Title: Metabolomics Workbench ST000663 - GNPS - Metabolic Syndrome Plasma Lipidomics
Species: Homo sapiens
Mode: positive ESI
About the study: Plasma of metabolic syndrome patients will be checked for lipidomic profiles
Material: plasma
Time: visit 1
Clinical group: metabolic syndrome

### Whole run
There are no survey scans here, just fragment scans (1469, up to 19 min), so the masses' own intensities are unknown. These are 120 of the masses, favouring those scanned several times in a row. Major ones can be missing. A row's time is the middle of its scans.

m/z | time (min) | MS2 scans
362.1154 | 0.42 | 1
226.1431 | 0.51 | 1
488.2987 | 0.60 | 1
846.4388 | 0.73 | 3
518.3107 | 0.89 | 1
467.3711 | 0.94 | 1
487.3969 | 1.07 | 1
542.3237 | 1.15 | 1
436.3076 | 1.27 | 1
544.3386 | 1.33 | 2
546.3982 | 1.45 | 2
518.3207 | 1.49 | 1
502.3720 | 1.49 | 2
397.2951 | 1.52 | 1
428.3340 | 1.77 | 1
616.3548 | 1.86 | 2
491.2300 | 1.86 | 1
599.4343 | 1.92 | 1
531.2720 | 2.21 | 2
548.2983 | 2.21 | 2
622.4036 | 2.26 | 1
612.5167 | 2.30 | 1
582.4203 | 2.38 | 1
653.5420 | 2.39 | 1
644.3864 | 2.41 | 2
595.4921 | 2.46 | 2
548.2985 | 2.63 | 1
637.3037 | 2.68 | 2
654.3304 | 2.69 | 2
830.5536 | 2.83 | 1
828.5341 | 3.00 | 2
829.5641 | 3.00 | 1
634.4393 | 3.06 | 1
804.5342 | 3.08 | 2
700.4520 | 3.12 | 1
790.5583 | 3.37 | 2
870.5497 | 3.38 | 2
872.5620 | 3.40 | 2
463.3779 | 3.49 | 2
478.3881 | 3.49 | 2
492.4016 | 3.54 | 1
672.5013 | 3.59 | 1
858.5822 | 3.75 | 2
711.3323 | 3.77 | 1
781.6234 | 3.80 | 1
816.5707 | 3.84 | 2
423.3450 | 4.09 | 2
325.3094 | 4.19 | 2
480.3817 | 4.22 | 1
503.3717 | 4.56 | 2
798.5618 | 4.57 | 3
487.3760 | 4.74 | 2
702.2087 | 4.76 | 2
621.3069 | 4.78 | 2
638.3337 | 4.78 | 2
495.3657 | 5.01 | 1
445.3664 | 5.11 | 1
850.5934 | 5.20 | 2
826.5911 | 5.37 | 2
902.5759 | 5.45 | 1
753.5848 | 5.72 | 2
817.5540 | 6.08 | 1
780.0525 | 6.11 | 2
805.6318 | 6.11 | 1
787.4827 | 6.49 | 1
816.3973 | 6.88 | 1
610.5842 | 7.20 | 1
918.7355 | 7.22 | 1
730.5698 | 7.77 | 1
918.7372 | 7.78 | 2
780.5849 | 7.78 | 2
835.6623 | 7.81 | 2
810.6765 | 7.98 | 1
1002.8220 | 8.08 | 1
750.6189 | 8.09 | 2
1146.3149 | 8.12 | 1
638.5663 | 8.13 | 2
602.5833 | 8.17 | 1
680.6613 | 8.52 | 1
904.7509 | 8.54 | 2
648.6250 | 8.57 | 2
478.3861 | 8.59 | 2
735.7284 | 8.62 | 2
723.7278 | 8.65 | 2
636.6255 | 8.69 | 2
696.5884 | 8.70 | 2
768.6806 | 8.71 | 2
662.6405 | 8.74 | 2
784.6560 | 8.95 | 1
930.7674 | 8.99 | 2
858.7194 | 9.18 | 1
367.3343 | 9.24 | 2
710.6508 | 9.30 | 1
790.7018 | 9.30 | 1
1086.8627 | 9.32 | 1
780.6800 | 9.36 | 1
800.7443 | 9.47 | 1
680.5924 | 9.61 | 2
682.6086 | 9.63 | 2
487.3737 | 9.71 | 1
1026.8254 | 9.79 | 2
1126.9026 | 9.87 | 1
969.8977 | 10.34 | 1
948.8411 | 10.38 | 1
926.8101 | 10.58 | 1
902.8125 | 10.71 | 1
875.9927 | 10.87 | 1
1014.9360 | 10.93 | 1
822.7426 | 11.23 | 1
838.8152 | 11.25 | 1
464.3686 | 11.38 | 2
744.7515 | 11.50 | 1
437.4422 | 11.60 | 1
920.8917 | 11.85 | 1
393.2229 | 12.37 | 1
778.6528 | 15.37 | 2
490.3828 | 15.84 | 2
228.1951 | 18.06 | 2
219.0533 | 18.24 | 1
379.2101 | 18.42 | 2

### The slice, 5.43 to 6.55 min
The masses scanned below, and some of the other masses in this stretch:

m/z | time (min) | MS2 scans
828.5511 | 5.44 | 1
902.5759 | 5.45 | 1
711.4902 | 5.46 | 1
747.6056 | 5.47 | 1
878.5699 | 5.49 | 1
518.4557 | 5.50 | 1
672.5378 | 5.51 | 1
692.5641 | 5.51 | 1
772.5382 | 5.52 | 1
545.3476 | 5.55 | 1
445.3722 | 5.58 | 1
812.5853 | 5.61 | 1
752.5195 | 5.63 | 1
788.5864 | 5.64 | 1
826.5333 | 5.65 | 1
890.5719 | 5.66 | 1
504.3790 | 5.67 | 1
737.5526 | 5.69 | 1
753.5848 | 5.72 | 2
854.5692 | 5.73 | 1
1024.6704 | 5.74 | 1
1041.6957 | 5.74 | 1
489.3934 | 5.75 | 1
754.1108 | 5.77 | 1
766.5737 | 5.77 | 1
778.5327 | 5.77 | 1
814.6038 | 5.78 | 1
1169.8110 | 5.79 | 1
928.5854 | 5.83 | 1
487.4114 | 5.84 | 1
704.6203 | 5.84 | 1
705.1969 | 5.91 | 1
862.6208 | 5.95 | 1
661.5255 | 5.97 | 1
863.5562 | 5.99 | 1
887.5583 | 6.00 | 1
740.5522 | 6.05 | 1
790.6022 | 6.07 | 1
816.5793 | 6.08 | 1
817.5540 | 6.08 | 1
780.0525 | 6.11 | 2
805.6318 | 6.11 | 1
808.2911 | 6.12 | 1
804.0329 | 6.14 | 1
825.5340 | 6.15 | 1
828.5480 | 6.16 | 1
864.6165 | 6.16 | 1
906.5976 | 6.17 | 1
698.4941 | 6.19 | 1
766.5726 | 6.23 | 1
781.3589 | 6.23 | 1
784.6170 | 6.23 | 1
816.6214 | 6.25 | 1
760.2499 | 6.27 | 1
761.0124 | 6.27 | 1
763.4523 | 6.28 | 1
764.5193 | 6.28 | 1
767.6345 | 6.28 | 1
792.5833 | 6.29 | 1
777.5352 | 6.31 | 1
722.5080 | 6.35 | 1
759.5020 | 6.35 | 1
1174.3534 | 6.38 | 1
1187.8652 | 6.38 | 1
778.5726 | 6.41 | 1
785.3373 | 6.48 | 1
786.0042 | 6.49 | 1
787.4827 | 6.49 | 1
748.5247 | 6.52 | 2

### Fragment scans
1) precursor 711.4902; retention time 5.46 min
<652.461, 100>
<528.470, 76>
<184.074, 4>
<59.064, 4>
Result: Ion formula probably C42H67N2O7+. Another ion of the same compound would help confirm this.

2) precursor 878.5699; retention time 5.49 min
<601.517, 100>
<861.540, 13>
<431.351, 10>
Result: PI 36:3, C45H81O13P, [M+NH4]+; phosphatidylinositol by its class-specific fragments.
Annotated peaks:
- m/z 601.517 C39H69O4+
- m/z 431.351 C28H47O3+

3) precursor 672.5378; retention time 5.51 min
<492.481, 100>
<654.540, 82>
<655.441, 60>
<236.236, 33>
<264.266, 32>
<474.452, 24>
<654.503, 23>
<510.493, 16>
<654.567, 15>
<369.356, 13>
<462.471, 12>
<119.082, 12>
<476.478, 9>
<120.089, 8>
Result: Lipid: HexCer 32:1;O2 (C38H73NO8, [M+H]+).
Annotated peaks:
- m/z 654.503 C38H70O8+•
- m/z 474.452 C28H60NO4+
- m/z 264.266 C18H34N+
- m/z 236.236 C16H30N+

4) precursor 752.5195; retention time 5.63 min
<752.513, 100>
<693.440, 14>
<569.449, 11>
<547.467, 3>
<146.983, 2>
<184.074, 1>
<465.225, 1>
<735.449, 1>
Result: Composition C40H76NNaO8P+; not identified further. Likely class: Glycerophospholipids.
Annotated peaks:
- m/z 752.513 C40H76NNaO8P+ precursor
- m/z 146.983 C4H4O4P+

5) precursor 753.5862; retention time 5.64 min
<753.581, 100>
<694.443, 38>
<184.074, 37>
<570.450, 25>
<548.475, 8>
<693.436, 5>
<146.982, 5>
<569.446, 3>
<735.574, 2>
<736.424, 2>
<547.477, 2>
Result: Ion formula probably C43H82N2O6P+.
Annotated peaks:
- m/z 753.581 C43H82N2O6P+ precursor
- m/z 735.574 C43H80N2O5P+ loss of H2O
- m/z 569.446 C32H62N2O4P+
- m/z 184.074 C5H15NO4P+

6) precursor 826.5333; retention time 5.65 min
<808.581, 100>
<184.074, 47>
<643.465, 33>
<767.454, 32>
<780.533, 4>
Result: Composition C46H78NNaO8P+; not identified further.

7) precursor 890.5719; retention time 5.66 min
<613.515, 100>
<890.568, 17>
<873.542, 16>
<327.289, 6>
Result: C46H85NO13P+; most likely C46H81O13P as [M+NH4]+. No structure assigned. Likely class: Glycerophospholipids.
Annotated peaks:
- m/z 890.568 C46H85NO13P+ precursor
- m/z 873.542 C46H82O13P+ loss of NH3
- m/z 613.515 C40H69O4+
- m/z 327.289 C20H39O3+

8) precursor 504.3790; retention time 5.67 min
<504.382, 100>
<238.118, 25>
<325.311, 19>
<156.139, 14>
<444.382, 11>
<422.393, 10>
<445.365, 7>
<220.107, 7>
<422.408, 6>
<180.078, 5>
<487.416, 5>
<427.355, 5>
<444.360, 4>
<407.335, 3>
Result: Mass differences fit C2H4O2 to 444.360. By mass alone: 156.139 C9H18NO+.

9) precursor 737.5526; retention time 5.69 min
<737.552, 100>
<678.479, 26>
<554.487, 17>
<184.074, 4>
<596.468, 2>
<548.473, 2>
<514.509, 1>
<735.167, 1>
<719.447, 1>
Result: C40H79N2NaO6P+; most likely C40H79N2O6P as [M+Na]+. No structure assigned.
Annotated peaks:
- m/z 737.552 C40H79N2NaO6P+ precursor
- m/z 678.479 C37H70NNaO6P+ loss of C3H9N

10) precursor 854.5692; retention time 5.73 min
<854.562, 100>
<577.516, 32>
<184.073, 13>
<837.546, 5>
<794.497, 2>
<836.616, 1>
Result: The ion is best explained as C43H85NO13P+.
Annotated peaks:
- m/z 837.546 C43H82O13P+ loss of NH3
- m/z 577.516 C37H69O4+
- m/z 184.073 C5H15NO4P+

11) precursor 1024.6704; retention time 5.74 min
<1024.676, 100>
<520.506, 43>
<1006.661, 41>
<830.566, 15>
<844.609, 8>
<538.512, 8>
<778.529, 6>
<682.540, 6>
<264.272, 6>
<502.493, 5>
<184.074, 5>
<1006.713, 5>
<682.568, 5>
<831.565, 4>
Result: Composition C52H98NO18+; not identified further.
Annotated peaks:
- m/z 1024.676 C52H98NO18+ precursor
- m/z 1006.661 C52H96NO17+ loss of H2O
- m/z 844.609 C46H86NO12+
- m/z 831.565 C41H83O16+
- m/z 830.566 C44H80NO13+
- m/z 778.529 C40H76NO13+
- m/z 682.540 C36H76NO10+

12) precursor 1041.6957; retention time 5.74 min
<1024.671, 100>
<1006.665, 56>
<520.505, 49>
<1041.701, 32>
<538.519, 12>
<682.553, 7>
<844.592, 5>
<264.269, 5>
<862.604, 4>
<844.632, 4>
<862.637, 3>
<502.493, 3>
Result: C52H101N2O18+; most likely C52H97NO18 as [M+NH4]+. No structure assigned. Likely class: Sphingolipids.
Annotated peaks:
- m/z 1041.701 C52H101N2O18+ precursor
- m/z 1024.671 C52H98NO18+ loss of NH3
- m/z 1006.665 C52H96NO17+ loss of H2O + NH3
- m/z 264.269 C18H34N+

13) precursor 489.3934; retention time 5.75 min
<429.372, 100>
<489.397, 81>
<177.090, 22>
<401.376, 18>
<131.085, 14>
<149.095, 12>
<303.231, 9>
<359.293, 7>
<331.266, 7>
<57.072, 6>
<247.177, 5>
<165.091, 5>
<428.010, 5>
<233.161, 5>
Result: Mass differences fit C2H4O2 to 429.372. By mass alone: 131.085 C10H11+. Tentative formulas, best first: C31H53O4+ 0.38.

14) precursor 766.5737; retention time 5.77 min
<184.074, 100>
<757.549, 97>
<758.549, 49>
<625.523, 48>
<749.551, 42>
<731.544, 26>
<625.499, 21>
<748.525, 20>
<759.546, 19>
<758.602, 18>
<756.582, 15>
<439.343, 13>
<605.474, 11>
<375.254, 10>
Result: ether phosphatidylcholine; PC O-36:5; C44H80NO7P; [M+H]+. Sum composition; the individual chains are not resolved.
Annotated peaks:
- m/z 749.551 C44H78O7P+ loss of NH3
- m/z 625.523 C41H69O4+
- m/z 375.254 C23H35O4+

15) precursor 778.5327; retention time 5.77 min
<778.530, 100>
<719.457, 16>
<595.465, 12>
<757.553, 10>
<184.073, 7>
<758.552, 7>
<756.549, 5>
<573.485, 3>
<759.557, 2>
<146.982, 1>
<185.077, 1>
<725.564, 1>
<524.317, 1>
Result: Probably PC 34:3, C42H78NO8P, as [M+Na]+.
Annotated peaks:
- m/z 778.530 C42H78NNaO8P+ precursor
- m/z 719.457 C39H69NaO8P+ loss of C3H9N
- m/z 146.982 C2H5NaO4P+

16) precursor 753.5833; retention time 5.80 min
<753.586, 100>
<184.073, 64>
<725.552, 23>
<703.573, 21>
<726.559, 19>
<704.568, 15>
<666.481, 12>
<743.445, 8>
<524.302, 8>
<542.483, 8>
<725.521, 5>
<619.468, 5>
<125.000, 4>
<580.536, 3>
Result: C43H82N2O6P+; most likely C43H81N2O6P as [M+H]+. No structure assigned. A better scan would help confirm this.
Annotated peaks:
- m/z 753.586 C43H82N2O6P+ precursor
- m/z 703.573 C39H80N2O6P+ loss of C4H2
- m/z 666.481 C38H69NO6P+ loss of C5H13N
- m/z 184.073 C5H15NO4P+
- m/z 125.000 C2H6O4P+

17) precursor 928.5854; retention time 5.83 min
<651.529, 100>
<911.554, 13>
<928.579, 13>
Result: Tentatively the lipid PI 40:6 (C49H83O13P, [M+NH4]+).

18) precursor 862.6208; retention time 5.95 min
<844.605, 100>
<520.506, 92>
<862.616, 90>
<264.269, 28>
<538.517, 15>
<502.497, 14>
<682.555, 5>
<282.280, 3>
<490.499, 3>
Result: C46H87NO13, seen as [M+H]+: Hex2Cer 18:1;O2/16:0. (dihexosylceramide).
Annotated peaks:
- m/z 862.616 C46H88NO13+ precursor
- m/z 538.517 C34H68NO3+
- m/z 520.506 C34H66NO2+
- m/z 502.497 C34H64NO+
- m/z 490.499 C33H64NO+
- m/z 282.280 C18H36NO+
- m/z 264.269 C18H34N+

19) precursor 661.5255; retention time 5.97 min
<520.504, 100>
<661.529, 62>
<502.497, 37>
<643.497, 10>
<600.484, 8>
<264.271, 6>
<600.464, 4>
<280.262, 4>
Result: Probably PE-Cer 34:1;O2, C36H73N2O6P, as [M+H]+.
Annotated peaks:
- m/z 661.529 C36H74N2O6P+ precursor
- m/z 520.504 C34H66NO2+
- m/z 502.497 C34H64NO+

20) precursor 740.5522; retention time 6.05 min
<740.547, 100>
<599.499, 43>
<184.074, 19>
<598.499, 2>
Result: Tentative formulas, best first: C42H79NO7P+ 0.46.

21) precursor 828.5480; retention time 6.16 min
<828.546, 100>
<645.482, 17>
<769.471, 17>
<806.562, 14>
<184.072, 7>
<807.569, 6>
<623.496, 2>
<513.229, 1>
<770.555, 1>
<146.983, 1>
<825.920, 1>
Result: C46H80NNaO8P+; most likely C46H80NO8P as [M+Na]+. No structure assigned.
Annotated peaks:
- m/z 828.546 C46H80NNaO8P+ precursor
- m/z 769.471 C43H71NaO8P+ loss of C3H9N
- m/z 146.983 C4H4O4P+

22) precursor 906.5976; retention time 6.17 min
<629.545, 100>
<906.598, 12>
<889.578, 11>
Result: Tentatively the lipid PI 38:3 (C47H85O13P, [M+NH4]+).
Annotated peaks:
- m/z 906.598 C47H89NO13P+ precursor
- m/z 889.578 C47H86O13P+ loss of NH3

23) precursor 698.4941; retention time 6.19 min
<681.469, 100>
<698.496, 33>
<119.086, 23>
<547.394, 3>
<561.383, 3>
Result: Ion formula probably C42H68NO7+.
Chance of each structure for C42H64O7 [M+NH4]+:
- CCCCCCCCCCCCCCCCCC(=O)OCC(O)C1OC(c2ccc(C)c(C)c2)OC2COC(c3ccc(C)c(C)c3)OC21: 0.14
- something else: 0.86
Annotated peaks:
- m/z 698.496 C42H68NO7+ precursor
- m/z 681.469 C42H65O7+ loss of NH3
- m/z 119.086 C9H11+

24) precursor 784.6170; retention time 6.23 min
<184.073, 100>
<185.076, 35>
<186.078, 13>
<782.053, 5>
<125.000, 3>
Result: The ion is best explained as C45H87NO7P+.
Annotated peaks:
- m/z 184.073 C5H15NO4P+

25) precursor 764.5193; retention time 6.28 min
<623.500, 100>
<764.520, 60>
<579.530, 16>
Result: Ion formula probably C43H75NO8P+.

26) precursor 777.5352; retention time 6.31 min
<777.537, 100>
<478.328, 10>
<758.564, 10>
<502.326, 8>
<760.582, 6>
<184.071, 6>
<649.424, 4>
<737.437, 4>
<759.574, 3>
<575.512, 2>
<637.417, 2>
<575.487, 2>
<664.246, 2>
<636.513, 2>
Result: Ion formula probably C40H78N2O10P+. A better scan would help confirm this.
Annotated peaks:
- m/z 777.537 C40H78N2O10P+ precursor
- m/z 649.424 C37H62O7P+
- m/z 637.417 C31H62N2O9P+
- m/z 636.513 C38H71NO4P+
- m/z 478.328 C24H49NO6P+

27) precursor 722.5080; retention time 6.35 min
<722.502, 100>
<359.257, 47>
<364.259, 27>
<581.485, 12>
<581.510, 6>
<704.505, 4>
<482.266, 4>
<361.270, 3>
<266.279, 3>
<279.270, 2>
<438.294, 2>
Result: [M+H]+ of C41H72NO7P. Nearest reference: PE O-36:6; the fit is partial. Compound class: ether phosphatidylethanolamine.
Annotated peaks:
- m/z 364.259 C18H39NO4P+
- m/z 359.257 C23H35O3+
- m/z 279.270 C19H35O+

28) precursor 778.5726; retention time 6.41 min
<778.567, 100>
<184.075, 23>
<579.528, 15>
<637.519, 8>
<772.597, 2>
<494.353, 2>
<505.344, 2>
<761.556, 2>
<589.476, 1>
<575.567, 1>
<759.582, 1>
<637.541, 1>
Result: Ion formula probably C45H81NO7P+. A better scan would help confirm this.
Annotated peaks:
- m/z 778.567 C45H81NO7P+ precursor
- m/z 589.476 C37H66O3P+
- m/z 505.344 C30H50O4P+

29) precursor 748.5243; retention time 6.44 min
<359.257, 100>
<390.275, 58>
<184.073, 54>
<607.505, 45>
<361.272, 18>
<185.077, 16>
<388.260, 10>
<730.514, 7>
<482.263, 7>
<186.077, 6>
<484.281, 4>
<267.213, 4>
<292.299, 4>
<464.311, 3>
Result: Composition C43H75NO7P+; not identified further. Likely class: Glycerophospholipids.
Annotated peaks:
- m/z 730.514 C43H73NO6P+ loss of H2O
- m/z 482.263 C25H41NO6P+
- m/z 390.275 C20H41NO4P+
- m/z 388.260 C20H39NO4P+
- m/z 361.272 C23H37O3+
- m/z 359.257 C23H35O3+
- m/z 184.073 C5H15NO4P+

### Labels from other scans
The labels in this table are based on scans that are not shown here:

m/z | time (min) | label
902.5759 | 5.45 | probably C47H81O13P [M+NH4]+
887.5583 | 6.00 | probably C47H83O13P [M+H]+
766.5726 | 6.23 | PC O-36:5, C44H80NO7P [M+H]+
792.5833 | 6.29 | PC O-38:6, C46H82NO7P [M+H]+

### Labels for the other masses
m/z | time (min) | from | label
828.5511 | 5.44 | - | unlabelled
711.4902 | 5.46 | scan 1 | tentatively C42H67N2O7+
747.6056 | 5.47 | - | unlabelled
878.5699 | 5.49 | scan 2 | PI 36:3, C45H81O13P [M+NH4]+
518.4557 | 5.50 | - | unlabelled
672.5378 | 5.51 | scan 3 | HexCer 32:1;O2, C38H73NO8 [M+H]+
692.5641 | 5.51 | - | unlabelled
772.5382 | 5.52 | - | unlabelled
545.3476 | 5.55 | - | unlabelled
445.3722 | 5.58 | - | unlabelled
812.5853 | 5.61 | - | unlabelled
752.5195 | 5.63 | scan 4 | C40H76NNaO8P+
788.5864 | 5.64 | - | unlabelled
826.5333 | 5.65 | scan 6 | probably C46H78NNaO8P+
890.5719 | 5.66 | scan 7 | probably C46H81O13P [M+NH4]+
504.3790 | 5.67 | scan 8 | unlabelled
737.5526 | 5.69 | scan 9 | probably C40H79N2O6P [M+Na]+
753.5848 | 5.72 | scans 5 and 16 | probably C43H81N2O6P [M+H]+
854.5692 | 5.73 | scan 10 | C43H85NO13P+
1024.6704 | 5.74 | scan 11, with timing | probably [M+H]+ of the molecule that gives 1041.6957 (C52H97NO18)
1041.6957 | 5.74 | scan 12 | probably C52H97NO18 [M+NH4]+
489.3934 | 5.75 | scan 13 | unlabelled
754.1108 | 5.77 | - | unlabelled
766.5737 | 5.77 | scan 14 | PC O-36:5, C44H80NO7P [M+H]+
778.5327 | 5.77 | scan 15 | likely PC 34:3, C42H78NO8P [M+Na]+
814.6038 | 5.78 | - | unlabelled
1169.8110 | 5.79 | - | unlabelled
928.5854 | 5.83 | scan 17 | tentatively PI 40:6, C49H83O13P [M+NH4]+
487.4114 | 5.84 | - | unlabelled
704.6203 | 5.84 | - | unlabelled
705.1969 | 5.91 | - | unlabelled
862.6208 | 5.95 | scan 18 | putatively Hex2Cer 18:1;O2/16:0, C46H87NO13 [M+H]+
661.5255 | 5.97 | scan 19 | likely PE-Cer 34:1;O2, C36H73N2O6P [M+H]+
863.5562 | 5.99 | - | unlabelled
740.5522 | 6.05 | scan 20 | unlabelled
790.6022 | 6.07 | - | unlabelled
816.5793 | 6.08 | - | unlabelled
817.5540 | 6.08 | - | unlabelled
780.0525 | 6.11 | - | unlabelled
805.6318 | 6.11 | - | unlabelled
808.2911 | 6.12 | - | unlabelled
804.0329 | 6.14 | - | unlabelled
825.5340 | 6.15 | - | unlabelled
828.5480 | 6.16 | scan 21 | probably C46H80NO8P [M+Na]+
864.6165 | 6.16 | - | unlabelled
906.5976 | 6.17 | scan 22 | tentatively PI 38:3, C47H85O13P [M+NH4]+
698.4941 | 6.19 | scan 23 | tentatively C42H68NO7+
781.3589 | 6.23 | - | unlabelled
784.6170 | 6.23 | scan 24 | C45H87NO7P+
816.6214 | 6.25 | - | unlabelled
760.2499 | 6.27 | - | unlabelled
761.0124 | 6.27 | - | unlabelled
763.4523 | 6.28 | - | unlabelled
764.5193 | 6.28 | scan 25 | tentatively C43H75NO8P+
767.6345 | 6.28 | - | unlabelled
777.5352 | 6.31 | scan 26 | tentatively C40H78N2O10P+
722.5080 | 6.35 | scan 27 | tentatively PE O-36:6 or an isomer, C41H72NO7P [M+H]+
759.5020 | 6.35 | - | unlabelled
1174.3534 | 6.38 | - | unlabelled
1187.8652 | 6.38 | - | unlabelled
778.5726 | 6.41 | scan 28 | tentatively C45H81NO7P+
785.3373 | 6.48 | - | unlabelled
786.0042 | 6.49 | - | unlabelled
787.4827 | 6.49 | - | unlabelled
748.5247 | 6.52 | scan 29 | C43H75NO7P+

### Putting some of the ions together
- At 5.74 min, 2 masses probably come from one molecule, C52H97NO18: 1041.6957 [M+NH4]+ and 1024.6704 [M+H]+.